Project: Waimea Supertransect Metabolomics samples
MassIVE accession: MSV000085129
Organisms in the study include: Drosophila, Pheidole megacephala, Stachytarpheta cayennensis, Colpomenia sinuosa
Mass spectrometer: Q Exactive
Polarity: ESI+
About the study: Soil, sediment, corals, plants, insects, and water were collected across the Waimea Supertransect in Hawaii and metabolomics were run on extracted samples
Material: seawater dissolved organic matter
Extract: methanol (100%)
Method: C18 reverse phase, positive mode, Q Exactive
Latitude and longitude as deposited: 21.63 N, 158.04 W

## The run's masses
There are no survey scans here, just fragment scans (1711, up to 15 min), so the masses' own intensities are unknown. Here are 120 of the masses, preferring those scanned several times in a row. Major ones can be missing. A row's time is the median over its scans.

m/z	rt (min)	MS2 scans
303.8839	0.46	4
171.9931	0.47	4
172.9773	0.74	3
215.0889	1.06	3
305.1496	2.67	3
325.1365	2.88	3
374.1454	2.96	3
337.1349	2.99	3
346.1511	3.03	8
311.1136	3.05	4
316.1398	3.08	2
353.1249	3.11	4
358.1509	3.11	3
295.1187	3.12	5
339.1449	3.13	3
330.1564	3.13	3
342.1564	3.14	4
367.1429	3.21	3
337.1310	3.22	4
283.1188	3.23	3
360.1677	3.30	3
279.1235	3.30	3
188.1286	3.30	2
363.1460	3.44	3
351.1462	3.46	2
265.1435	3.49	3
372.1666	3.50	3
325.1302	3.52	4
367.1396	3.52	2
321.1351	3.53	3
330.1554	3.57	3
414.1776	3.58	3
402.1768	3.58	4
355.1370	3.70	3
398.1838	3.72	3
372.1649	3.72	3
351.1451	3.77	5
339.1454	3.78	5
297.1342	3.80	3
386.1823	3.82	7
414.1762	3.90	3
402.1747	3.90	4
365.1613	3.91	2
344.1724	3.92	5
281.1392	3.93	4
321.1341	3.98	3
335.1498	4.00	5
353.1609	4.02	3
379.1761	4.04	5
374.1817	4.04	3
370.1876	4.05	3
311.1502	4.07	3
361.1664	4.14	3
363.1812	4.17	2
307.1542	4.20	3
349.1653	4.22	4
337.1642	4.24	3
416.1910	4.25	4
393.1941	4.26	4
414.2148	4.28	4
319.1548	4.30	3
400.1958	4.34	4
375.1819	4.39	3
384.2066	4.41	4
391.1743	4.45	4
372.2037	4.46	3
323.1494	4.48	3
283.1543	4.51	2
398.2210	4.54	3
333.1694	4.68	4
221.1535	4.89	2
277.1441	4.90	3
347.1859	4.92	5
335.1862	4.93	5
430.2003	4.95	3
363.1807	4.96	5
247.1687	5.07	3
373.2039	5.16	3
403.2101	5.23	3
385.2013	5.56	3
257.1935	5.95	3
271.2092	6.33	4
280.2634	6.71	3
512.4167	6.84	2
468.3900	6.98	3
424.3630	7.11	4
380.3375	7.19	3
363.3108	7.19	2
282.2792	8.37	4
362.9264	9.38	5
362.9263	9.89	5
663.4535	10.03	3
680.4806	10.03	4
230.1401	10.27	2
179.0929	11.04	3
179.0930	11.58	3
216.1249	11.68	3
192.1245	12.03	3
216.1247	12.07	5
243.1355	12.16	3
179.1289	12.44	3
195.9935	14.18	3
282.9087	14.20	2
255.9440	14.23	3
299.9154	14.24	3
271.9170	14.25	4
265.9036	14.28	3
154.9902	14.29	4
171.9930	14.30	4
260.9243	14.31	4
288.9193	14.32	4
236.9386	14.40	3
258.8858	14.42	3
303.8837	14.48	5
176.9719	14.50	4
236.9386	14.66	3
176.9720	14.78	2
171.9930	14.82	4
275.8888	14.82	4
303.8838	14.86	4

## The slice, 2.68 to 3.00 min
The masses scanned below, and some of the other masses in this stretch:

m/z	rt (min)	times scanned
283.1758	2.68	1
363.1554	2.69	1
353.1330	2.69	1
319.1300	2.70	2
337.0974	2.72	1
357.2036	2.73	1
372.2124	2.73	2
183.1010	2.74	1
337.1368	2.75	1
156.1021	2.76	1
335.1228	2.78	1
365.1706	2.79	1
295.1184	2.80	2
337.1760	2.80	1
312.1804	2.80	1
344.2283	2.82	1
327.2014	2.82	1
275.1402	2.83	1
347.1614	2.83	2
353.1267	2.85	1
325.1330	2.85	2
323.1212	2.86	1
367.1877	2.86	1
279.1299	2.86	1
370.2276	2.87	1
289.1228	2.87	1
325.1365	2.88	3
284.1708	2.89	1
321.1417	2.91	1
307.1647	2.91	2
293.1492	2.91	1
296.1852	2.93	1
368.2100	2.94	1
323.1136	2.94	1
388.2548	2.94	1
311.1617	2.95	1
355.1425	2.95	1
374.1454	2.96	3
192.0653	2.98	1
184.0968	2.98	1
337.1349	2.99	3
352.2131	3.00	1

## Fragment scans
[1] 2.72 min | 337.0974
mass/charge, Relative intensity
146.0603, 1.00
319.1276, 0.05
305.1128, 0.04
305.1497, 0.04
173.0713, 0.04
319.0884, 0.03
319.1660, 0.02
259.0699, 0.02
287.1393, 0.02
Ranked ion formulas (unconfirmed): C14H17N4O4S+, score 0.13. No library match.

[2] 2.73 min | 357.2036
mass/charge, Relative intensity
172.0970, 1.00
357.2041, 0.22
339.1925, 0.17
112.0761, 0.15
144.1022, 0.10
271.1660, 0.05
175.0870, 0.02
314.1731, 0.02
Ranked ion formulas (unconfirmed): C17H29N2O6+, score 0.22. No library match.

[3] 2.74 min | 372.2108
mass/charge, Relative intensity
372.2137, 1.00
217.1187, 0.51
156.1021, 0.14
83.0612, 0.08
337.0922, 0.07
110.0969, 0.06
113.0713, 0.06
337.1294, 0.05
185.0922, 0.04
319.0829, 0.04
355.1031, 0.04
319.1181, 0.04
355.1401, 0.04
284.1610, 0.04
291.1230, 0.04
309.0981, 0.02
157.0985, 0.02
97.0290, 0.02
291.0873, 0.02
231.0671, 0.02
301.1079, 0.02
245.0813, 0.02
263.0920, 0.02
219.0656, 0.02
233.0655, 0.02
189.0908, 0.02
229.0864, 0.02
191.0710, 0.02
Fragments with one fitting formula: 113.0713 C5H9N2O+, 110.0969 C7H12N+, 83.0612 C4H7N2+. Formula: undetermined. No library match.

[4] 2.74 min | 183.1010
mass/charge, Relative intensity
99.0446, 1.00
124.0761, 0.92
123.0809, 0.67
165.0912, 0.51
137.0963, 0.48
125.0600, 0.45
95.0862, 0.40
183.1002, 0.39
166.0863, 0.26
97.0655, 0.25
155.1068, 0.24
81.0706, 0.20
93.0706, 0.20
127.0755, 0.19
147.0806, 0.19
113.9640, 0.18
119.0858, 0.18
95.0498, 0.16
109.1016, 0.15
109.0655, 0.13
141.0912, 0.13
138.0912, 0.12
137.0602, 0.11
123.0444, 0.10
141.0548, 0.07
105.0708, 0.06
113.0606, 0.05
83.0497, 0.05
The ion is C10H15O3+. (p = 1.00).
Peaks:
165.0912 = C10H13O2+ loss of H2O
155.1068 = C9H15O2+ loss of CO
147.0806 = C10H11O+ loss of 2 H2O
141.0912 = C8H13O2+ loss of C2H2O
141.0548 = C7H9O3+ loss of C3H6
137.0963 = C9H13O+ loss of CH2O2
137.0602 = C8H9O2+ loss of C2H6O
127.0755 = C7H11O2+ loss of C3H4O
125.0600 = C7H9O2+ loss of C3H6O
123.0809 = C8H11O+ loss of C2H4O2
123.0444 = C7H7O2+ loss of C3H8O
119.0858 = C9H11+ loss of CH2O2 + H2O
113.0606 = C6H9O2+ loss of C4H6O
109.1016 = C8H13+ loss of C2H2O3
109.0655 = C7H9O+ loss of C3H6O2
105.0708 = C8H9+ loss of C2H6O3
99.0446 = C5H7O2+ loss of C5H8O
97.0655 = C6H9O+ loss of C4H6O2
95.0862 = C7H11+ loss of C3H4O3
95.0498 = C6H7O+ loss of C4H8O2
93.0706 = C7H9+ loss of C3H6O3
83.0497 = C5H7O+
81.0706 = C6H9+

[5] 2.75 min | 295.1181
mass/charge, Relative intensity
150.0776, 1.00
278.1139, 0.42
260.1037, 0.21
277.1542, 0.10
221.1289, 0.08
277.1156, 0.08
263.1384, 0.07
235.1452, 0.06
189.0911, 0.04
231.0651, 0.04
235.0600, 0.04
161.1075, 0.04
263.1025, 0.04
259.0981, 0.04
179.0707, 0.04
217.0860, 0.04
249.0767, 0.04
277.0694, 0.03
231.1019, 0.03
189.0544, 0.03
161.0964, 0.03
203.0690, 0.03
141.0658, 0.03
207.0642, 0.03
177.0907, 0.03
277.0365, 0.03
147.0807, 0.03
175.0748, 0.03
The ion is C15H19O6+. This scan alone may not settle the call.

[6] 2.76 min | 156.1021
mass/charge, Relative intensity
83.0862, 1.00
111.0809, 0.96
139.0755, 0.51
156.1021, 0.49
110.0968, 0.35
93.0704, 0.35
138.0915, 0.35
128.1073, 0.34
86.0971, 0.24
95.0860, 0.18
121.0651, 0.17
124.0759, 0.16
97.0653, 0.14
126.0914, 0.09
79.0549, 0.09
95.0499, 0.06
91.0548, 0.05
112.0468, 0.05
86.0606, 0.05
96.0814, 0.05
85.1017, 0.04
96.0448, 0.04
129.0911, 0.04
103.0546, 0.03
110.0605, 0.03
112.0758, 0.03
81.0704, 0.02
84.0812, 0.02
The ion is C8H14NO2+. (p = 1.00).
Peaks:
156.1021 = C8H14NO2+ precursor
139.0755 = C8H11O2+ loss of NH3
138.0915 = C8H12NO+ loss of H2O
128.1073 = C7H14NO+ loss of CO
126.0914 = C7H12NO+ loss of CH2O
124.0759 = C7H10NO+ loss of CH4O
121.0651 = C8H9O+ loss of H2O + NH3
111.0809 = C7H11O+ loss of CH3NO
110.0968 = C7H12N+ loss of CH2O2
97.0653 = C6H9O+ loss of C2H5NO
96.0814 = C6H10N+ loss of C2H4O2
96.0448 = C5H6NO+ loss of C3H8O
95.0860 = C7H11+ loss of CH3NO2
95.0499 = C6H7O+ loss of C2H7NO
93.0704 = C7H9+ loss of CH5NO2
91.0548 = C7H7+
86.0971 = C5H12N+ loss of C3H2O2
86.0606 = C4H8NO+ loss of C4H6O
85.1017 = C6H13+ loss of C2HNO2
83.0862 = C6H11+ loss of C2H3NO2
79.0549 = C6H7+ loss of C2H7NO2

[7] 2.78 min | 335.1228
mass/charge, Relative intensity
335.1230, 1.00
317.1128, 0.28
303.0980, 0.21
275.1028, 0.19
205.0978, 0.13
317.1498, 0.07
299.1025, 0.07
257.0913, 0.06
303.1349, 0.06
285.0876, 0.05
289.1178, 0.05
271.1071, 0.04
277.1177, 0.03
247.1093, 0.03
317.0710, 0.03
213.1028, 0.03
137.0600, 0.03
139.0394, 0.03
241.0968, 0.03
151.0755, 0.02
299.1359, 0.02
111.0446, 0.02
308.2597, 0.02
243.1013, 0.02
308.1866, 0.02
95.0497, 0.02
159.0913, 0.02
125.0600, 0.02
Ion formula probably C16H19N2O6+. Another ion of the same compound would help confirm this. (p = 0.52).
Peaks:
335.1230 = C16H19N2O6+ precursor
317.1128 = C16H17N2O5+ loss of H2O
303.0980 = C15H15N2O5+ loss of CH4O
299.1025 = C16H15N2O4+ loss of 2 H2O
289.1178 = C15H17N2O4+ loss of CH2O2
285.0876 = C15H13N2O4+
275.1028 = C14H15N2O4+ loss of C2H4O2
271.1071 = C12H17NO6+•
257.0913 = C11H15NO6+•
247.1093 = C13H15N2O3+ loss of C3H4O3
243.1013 = C15H15O3+ loss of CH4N2O3
241.0968 = C14H13N2O2+ loss of C2H6O4
213.1028 = C13H13N2O+
205.0978 = C11H13N2O2+
151.0755 = C9H11O2+
139.0394 = C7H7O3+
137.0600 = C8H9O2+
125.0600 = C7H9O2+
111.0446 = C6H7O2+
95.0497 = C6H7O+

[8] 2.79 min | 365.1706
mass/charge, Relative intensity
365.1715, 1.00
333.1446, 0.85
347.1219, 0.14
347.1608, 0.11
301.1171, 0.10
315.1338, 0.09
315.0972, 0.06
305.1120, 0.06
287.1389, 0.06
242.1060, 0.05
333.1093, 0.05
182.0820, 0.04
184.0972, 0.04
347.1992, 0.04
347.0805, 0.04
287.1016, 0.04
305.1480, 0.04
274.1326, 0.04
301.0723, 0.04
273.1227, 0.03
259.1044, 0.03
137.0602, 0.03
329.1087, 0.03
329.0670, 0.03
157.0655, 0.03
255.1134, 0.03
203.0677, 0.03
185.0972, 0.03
The ion is C18H25N2O6+. (p = 0.91).
Peaks:
365.1715 = C18H25N2O6+ precursor
347.1608 = C18H23N2O5+ loss of H2O
333.1446 = C17H21N2O5+ loss of CH4O
315.1338 = C17H19N2O4+
287.1389 = C16H19N2O3+ loss of C2H6O3
184.0972 = C9H14NO3+
182.0820 = C9H12NO3+

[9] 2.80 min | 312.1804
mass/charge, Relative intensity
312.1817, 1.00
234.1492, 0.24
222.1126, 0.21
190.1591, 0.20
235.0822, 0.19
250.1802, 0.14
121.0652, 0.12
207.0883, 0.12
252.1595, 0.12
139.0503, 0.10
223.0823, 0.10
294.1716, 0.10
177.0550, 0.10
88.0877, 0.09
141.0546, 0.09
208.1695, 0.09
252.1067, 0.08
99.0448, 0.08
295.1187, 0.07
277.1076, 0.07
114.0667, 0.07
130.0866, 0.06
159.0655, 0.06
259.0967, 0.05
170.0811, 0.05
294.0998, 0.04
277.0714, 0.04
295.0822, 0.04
Losses from the precursor: H2O to 294.1716, C2H4O2 to 252.1595. Ranked ion formulas (unconfirmed): C16H26NO5+, score 0.86. Top candidate: [M+H]+ of C16H25NO5. Assuming C16H26NO5+: fragments: 294.1716 C16H24NO4+, 252.1595 C14H22NO3+, 250.1802 C15H24NO2+, 234.1492 C14H20NO2+, 222.1126 C12H16NO3+, 208.1695 C13H22NO+, 190.1591 C13H20N+, 170.0811 C8H12NO3+, 159.0655 C7H11O4+, 141.0546 C7H9O3+, 130.0866 C6H12NO2+, 121.0652 C8H9O+, 99.0448 C5H7O2+. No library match.

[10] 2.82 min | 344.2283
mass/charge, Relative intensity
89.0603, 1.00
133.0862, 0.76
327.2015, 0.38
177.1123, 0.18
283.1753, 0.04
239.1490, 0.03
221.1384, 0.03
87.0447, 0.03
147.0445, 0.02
[M+NH4]+ of C14H30O8: heptaethylene glycol, OCCOCCOCCOCCOCCOCCOCCO. (p = 0.96). Likely class: Organooxygen compounds.
Peaks:
327.2015 = C14H31O8+ loss of NH3
177.1123 = C8H17O4+
133.0862 = C6H13O3+
89.0603 = C4H9O2+
Chance of each structure for C14H30O8 [M+NH4]+:
heptaethylene glycol, OCCOCCOCCOCCOCCOCCOCCO 0.96
not listed 0.04

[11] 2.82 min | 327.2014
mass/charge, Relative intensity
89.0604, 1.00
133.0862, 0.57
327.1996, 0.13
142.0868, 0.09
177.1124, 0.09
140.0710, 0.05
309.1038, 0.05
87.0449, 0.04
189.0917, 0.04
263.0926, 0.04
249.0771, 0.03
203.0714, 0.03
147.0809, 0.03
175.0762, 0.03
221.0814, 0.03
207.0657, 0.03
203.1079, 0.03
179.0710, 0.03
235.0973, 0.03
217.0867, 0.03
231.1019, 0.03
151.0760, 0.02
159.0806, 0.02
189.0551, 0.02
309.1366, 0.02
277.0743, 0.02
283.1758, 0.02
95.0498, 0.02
Appears at about the same time as scan 10, and the two masses fit one molecule, C14H30O8, as [M+NH4]+ there and [M+H]+ here. Tentatively heptaethylene glycol, OCCOCCOCCOCCOCCOCCOCCO or a related isomer (C14H30O8, [M+H]+). (p = 0.68).
Peaks:
327.1996 = C14H31O8+ precursor
177.1124 = C8H17O4+
133.0862 = C6H13O3+
89.0604 = C4H9O2+
Chance of each structure for C14H30O8 [M+H]+:
heptaethylene glycol, OCCOCCOCCOCCOCCOCCOCCO 0.13
not listed 0.87

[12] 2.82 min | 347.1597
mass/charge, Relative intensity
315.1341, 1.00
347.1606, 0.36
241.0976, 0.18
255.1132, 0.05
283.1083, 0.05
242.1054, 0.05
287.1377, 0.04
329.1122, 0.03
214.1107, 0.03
Tentatively COc1cc(-c2nc3c(n2O)C(=O)CC(C)(C)C3)cc(OC)c1OC or a related isomer (C18H22N2O5, [M+H]+). (p = 0.52).
Peaks:
347.1606 = C18H23N2O5+ precursor
315.1341 = C17H19N2O4+ loss of CH4O
283.1083 = C16H15N2O3+
255.1132 = C15H15N2O2+ loss of C3H8O3
241.0976 = C14H13N2O2+

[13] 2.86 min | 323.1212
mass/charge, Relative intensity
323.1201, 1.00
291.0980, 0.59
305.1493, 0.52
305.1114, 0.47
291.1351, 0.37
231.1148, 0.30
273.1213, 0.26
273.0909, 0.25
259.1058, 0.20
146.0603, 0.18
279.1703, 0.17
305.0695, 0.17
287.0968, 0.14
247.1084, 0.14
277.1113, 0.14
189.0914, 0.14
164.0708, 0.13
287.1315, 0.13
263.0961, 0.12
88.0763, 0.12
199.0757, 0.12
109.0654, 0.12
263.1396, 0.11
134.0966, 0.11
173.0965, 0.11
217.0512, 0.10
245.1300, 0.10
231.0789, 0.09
Losses from the precursor: H2O to 305.1114, CH2O2 + H2O to 259.1058. Fragments with one fitting formula: 134.0966 C9H12N+, 88.0763 C4H10NO+. Formula: undetermined. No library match.

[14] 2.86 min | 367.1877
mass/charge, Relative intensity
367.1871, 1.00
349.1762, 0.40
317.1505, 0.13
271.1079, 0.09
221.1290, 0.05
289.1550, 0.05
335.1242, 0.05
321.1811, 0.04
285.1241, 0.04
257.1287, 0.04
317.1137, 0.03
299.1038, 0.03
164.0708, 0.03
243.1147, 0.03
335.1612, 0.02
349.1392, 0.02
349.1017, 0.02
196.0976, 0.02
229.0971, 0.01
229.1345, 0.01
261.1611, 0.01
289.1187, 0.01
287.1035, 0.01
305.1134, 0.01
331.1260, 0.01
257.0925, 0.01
Ion formula probably C18H27N2O6+. (p = 0.74).
Peaks:
367.1871 = C18H27N2O6+ precursor
349.1762 = C18H25N2O5+ loss of H2O
335.1612 = C17H23N2O5+ loss of CH4O
321.1811 = C17H25N2O4+ loss of CH2O2
317.1505 = C17H21N2O4+
289.1550 = C16H21N2O3+ loss of C2H6O3
285.1241 = C16H17N2O3+
271.1079 = C15H15N2O3+
257.1287 = C15H17N2O2+
221.1290 = C12H17N2O2+
196.0976 = C10H14NO3+
164.0708 = C9H10NO2+

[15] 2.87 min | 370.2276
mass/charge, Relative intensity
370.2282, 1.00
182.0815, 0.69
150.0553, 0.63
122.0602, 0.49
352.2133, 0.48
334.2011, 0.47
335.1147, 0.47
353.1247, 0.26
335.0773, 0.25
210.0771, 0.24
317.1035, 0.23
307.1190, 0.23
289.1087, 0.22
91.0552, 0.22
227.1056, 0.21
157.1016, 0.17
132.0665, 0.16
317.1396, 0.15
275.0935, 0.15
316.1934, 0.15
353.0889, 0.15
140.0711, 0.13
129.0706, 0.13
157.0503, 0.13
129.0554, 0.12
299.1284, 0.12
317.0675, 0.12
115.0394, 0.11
Fragments with one fitting formula: 157.1016 C12H13+, 132.0665 C5H10NO3+, 129.0706 C10H9+, 115.0394 C5H7O3+, 91.0552 C7H7+. Possible markers: 91.0552 (benzyl or tropylium). Formula: undetermined. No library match.

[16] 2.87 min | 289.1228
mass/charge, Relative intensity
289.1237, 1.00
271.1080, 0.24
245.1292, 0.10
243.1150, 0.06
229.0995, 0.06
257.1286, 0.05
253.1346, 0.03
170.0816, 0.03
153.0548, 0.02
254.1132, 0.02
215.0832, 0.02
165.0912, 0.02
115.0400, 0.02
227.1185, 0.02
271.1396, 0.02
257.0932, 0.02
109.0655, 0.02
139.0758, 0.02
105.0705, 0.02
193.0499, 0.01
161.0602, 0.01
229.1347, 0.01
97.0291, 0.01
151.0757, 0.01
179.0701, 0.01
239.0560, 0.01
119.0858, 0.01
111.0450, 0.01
Fragments with one fitting formula: 119.0858 C9H11+, 115.0400 C5H7O3+, 111.0450 C6H7O2+, 105.0705 C8H9+, 97.0291 C5H5O2+. Formula: undetermined. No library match.

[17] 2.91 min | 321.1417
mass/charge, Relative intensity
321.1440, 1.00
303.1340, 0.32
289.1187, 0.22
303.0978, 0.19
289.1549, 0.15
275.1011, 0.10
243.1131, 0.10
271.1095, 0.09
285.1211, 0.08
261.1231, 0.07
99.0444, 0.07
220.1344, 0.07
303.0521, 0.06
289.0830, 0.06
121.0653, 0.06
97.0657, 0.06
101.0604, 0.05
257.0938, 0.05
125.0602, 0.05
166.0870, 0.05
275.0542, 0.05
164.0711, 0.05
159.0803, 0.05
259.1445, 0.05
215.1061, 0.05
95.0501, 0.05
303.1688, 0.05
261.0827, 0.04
Ion formula probably C14H22N2NaO5+. (p = 0.58).
Peaks:
321.1440 = C14H22N2NaO5+ precursor
303.1340 = C14H20N2NaO4+ loss of H2O
289.1187 = C13H18N2NaO4+ loss of CH4O
275.1011 = C12H16N2NaO4+ loss of C2H6O
261.1231 = C12H18N2NaO3+ loss of C2H4O2
259.1445 = C13H20N2NaO2+ loss of CH2O3
243.1131 = C14H15N2O2+
220.1344 = C13H18NO2+
215.1061 = C12H16NaO2+
166.0870 = C9H12NO2+
164.0711 = C9H10NO2+
159.0803 = C11H11O+
125.0602 = C7H9O2+
121.0653 = C8H9O+
101.0604 = C5H9O2+
99.0444 = C5H7O2+
97.0657 = C6H9O+
95.0501 = C6H7O+

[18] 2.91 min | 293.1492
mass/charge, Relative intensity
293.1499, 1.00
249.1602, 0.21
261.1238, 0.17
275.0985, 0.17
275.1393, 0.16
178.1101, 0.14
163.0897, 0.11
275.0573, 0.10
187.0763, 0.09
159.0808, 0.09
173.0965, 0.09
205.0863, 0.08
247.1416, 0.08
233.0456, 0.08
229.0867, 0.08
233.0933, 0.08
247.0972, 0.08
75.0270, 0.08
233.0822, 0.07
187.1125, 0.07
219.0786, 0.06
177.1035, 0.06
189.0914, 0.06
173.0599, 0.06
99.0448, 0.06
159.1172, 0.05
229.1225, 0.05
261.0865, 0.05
Ion C15H21N2O4+, likely [M+H]+ of C15H20N2O4; structure open. This scan alone may not settle the call. (p = 0.81).
Peaks:
293.1499 = C15H21N2O4+ precursor
275.1393 = C15H19N2O3+ loss of H2O
261.1238 = C14H17N2O3+ loss of CH4O
249.1602 = C14H21N2O2+ loss of CO2
247.0972 = C14H15O4+ loss of CH6N2
233.0933 = C12H13N2O3+ loss of C3H8O
233.0822 = C13H13O4+ loss of C2H8N2
229.0867 = C14H13O3+
219.0786 = C11H11N2O3+ loss of C4H10O
205.0863 = C12H13O3+ loss of C3H8N2O
189.0914 = C12H13O2+
187.1125 = C13H15O+
187.0763 = C12H11O2+
178.1101 = C10H14N2O+•
177.1035 = C10H13N2O+
173.0965 = C12H13O+
173.0599 = C11H9O2+
159.1172 = C12H15+
159.0808 = C11H11O+
99.0448 = C5H7O2+

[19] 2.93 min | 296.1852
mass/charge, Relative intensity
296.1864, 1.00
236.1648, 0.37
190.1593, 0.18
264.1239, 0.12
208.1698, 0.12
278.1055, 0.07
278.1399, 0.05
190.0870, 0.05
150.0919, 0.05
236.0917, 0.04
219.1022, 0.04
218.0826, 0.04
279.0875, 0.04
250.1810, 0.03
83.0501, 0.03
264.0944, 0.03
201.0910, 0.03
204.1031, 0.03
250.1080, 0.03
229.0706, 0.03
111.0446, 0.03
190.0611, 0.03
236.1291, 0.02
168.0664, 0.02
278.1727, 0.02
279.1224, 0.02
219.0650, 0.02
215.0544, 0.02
Losses from the precursor: C2H4O2 to 236.1648. Fragments with one fitting formula: 83.0501 C5H7O+. Formula: undetermined. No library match.

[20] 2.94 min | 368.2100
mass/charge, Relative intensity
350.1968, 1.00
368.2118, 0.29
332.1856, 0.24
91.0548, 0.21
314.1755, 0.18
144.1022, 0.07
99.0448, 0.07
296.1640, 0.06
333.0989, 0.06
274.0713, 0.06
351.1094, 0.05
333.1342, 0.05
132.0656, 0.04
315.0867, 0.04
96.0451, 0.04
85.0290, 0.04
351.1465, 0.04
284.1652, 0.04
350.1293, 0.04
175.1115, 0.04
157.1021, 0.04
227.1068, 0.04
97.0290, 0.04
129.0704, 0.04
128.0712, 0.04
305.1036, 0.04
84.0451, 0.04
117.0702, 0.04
Ion C19H30NO6+, likely [M+H]+ of C19H29NO6; structure open. (p = 0.74).
Peaks:
368.2118 = C19H30NO6+ precursor
350.1968 = C19H28NO5+ loss of H2O
332.1856 = C19H26NO4+ loss of 2 H2O
314.1755 = C19H24NO3+ loss of 3 H2O
284.1652 = C18H22NO2+
144.1022 = C7H14NO2+
132.0656 = C5H10NO3+
99.0448 = C5H7O2+
96.0451 = C5H6NO+
91.0548 = C7H7+
85.0290 = C4H5O2+

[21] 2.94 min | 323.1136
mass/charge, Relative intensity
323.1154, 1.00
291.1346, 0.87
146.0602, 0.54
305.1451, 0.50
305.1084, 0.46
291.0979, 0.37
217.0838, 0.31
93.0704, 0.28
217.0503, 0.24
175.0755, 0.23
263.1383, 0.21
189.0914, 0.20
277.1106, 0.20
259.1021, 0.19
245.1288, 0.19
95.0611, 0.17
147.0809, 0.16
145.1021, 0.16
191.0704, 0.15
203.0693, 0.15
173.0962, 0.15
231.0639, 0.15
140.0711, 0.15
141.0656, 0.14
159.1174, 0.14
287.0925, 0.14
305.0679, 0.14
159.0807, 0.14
Ion formula probably C16H19O7+. This scan alone may not settle the call.

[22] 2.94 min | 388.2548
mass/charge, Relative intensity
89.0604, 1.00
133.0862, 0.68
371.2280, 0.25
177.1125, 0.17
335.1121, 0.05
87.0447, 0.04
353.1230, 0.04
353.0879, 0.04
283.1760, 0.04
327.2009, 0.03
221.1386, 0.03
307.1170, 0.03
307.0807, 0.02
[M+NH4]+ of C16H34O9, probably Octaethylene glycol, OCCOCCOCCOCCOCCOCCOCCOCCO. (p = 0.89). Likely class: Organooxygen compounds.
Peaks:
371.2280 = C16H35O9+ loss of NH3
177.1125 = C8H17O4+
133.0862 = C6H13O3+
89.0604 = C4H9O2+
87.0447 = C4H7O2+
Chance of each structure for C16H34O9 [M+NH4]+:
Octaethylene glycol, OCCOCCOCCOCCOCCOCCOCCOCCO 0.89
not listed 0.11

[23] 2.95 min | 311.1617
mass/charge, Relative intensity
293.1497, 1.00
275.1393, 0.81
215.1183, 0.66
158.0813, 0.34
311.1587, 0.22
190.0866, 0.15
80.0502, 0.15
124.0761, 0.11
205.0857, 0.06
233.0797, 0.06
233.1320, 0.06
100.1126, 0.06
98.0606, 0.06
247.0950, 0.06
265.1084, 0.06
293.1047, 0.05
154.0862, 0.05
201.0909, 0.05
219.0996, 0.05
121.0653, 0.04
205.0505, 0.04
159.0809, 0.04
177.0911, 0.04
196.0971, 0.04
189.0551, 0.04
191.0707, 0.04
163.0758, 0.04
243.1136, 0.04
Ion C15H23N2O5+, likely [M+H]+ of C15H22N2O5; structure open. (p = 0.80).
Peaks:
311.1587 = C15H23N2O5+ precursor
293.1497 = C15H21N2O4+ loss of H2O
275.1393 = C15H19N2O3+ loss of 2 H2O
265.1084 = C14H17O5+ loss of CH6N2
219.0996 = C8H15N2O5+ loss of C7H8
215.1183 = C13H15N2O+
205.0857 = C12H13O3+
201.0909 = C13H13O2+
190.0866 = C11H12NO2+
158.0813 = C7H12NO3+
154.0862 = C8H12NO2+
124.0761 = C7H10NO+
121.0653 = C8H9O+
100.1126 = C6H14N+
98.0606 = C5H8NO+
80.0502 = C5H6N+

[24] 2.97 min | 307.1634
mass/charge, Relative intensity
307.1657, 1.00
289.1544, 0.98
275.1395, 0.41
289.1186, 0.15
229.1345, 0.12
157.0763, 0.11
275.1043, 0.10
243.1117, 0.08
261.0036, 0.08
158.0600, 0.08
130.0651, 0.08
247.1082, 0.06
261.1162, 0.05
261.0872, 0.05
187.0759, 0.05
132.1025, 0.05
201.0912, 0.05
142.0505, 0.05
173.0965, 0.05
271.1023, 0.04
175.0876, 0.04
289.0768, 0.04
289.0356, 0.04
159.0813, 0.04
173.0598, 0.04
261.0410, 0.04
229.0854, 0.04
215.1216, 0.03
Ion formula probably C16H23N2O4+. This scan alone may not settle the call. (p = 0.77).
Peaks:
307.1657 = C16H23N2O4+ precursor
289.1544 = C16H21N2O3+ loss of H2O
275.1395 = C15H19N2O3+ loss of CH4O
247.1082 = C13H15N2O3+ loss of C3H8O
229.1345 = C14H17N2O+ loss of C2H6O3
201.0912 = C13H13O2+
187.0759 = C12H11O2+
175.0876 = C10H11N2O+
173.0965 = C12H13O+
158.0600 = C10H8NO+
157.0763 = C10H9N2+
142.0505 = C6H8NO3+
132.1025 = C6H14NO2+
130.0651 = C9H8N+

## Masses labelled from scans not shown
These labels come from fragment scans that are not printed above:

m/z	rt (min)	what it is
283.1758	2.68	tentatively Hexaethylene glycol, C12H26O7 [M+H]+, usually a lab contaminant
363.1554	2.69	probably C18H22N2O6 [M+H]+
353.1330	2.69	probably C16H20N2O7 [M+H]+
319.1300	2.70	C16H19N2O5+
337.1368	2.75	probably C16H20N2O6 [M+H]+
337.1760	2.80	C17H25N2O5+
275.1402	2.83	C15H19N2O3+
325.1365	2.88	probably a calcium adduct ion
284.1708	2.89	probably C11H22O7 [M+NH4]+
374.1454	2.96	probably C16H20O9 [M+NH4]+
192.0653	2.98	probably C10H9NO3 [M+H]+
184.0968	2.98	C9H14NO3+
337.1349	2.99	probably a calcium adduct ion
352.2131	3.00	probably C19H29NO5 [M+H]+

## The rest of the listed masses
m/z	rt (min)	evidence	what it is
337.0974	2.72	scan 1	unknown
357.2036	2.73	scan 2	unknown
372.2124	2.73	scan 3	unknown
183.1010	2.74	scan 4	C10H15O3+
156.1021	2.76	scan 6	C8H14NO2+
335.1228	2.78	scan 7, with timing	probably [M+H-H2O]+ of the molecule that gives 353.1330 (C16H20N2O7)
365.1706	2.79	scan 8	C18H25N2O6+
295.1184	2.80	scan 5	probably C15H19O6+
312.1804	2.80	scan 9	unknown
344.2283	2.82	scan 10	heptaethylene glycol, C14H30O8 [M+NH4]+, usually a lab contaminant
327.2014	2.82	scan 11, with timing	probably [M+H]+ of the molecule that gives 344.2283 (heptaethylene glycol), usually a lab contaminant
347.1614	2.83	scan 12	tentatively COc1cc(-c2nc3c(n2O)C(=O)CC(C)(C)C3)cc(OC)c1OC or an isomer, C18H22N2O5 [M+H]+
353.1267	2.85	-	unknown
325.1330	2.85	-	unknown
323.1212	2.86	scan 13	unknown
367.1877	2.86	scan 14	tentatively C18H27N2O6+
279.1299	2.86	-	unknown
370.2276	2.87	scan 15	unknown
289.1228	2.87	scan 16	unknown
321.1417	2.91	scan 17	tentatively C14H22N2NaO5+
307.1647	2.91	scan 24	tentatively C16H23N2O4+
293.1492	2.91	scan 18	probably C15H20N2O4 [M+H]+
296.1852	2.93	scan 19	unknown
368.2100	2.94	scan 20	probably C19H29NO6 [M+H]+
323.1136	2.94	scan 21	tentatively C16H19O7+
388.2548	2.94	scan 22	likely Octaethylene glycol, C16H34O9 [M+NH4]+, usually a lab contaminant
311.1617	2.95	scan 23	probably C15H22N2O5 [M+H]+
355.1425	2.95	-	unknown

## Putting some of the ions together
- At 2.69 min, 2 masses probably come from one molecule, C16H20N2O7: 353.1330 [M+H]+ and 335.1228 [M+H-H2O]+.
- At 2.82 min, 2 masses probably come from one molecule, heptaethylene glycol (C14H30O8), usually a lab contaminant: 344.2283 [M+NH4]+ and 327.2014 [M+H]+.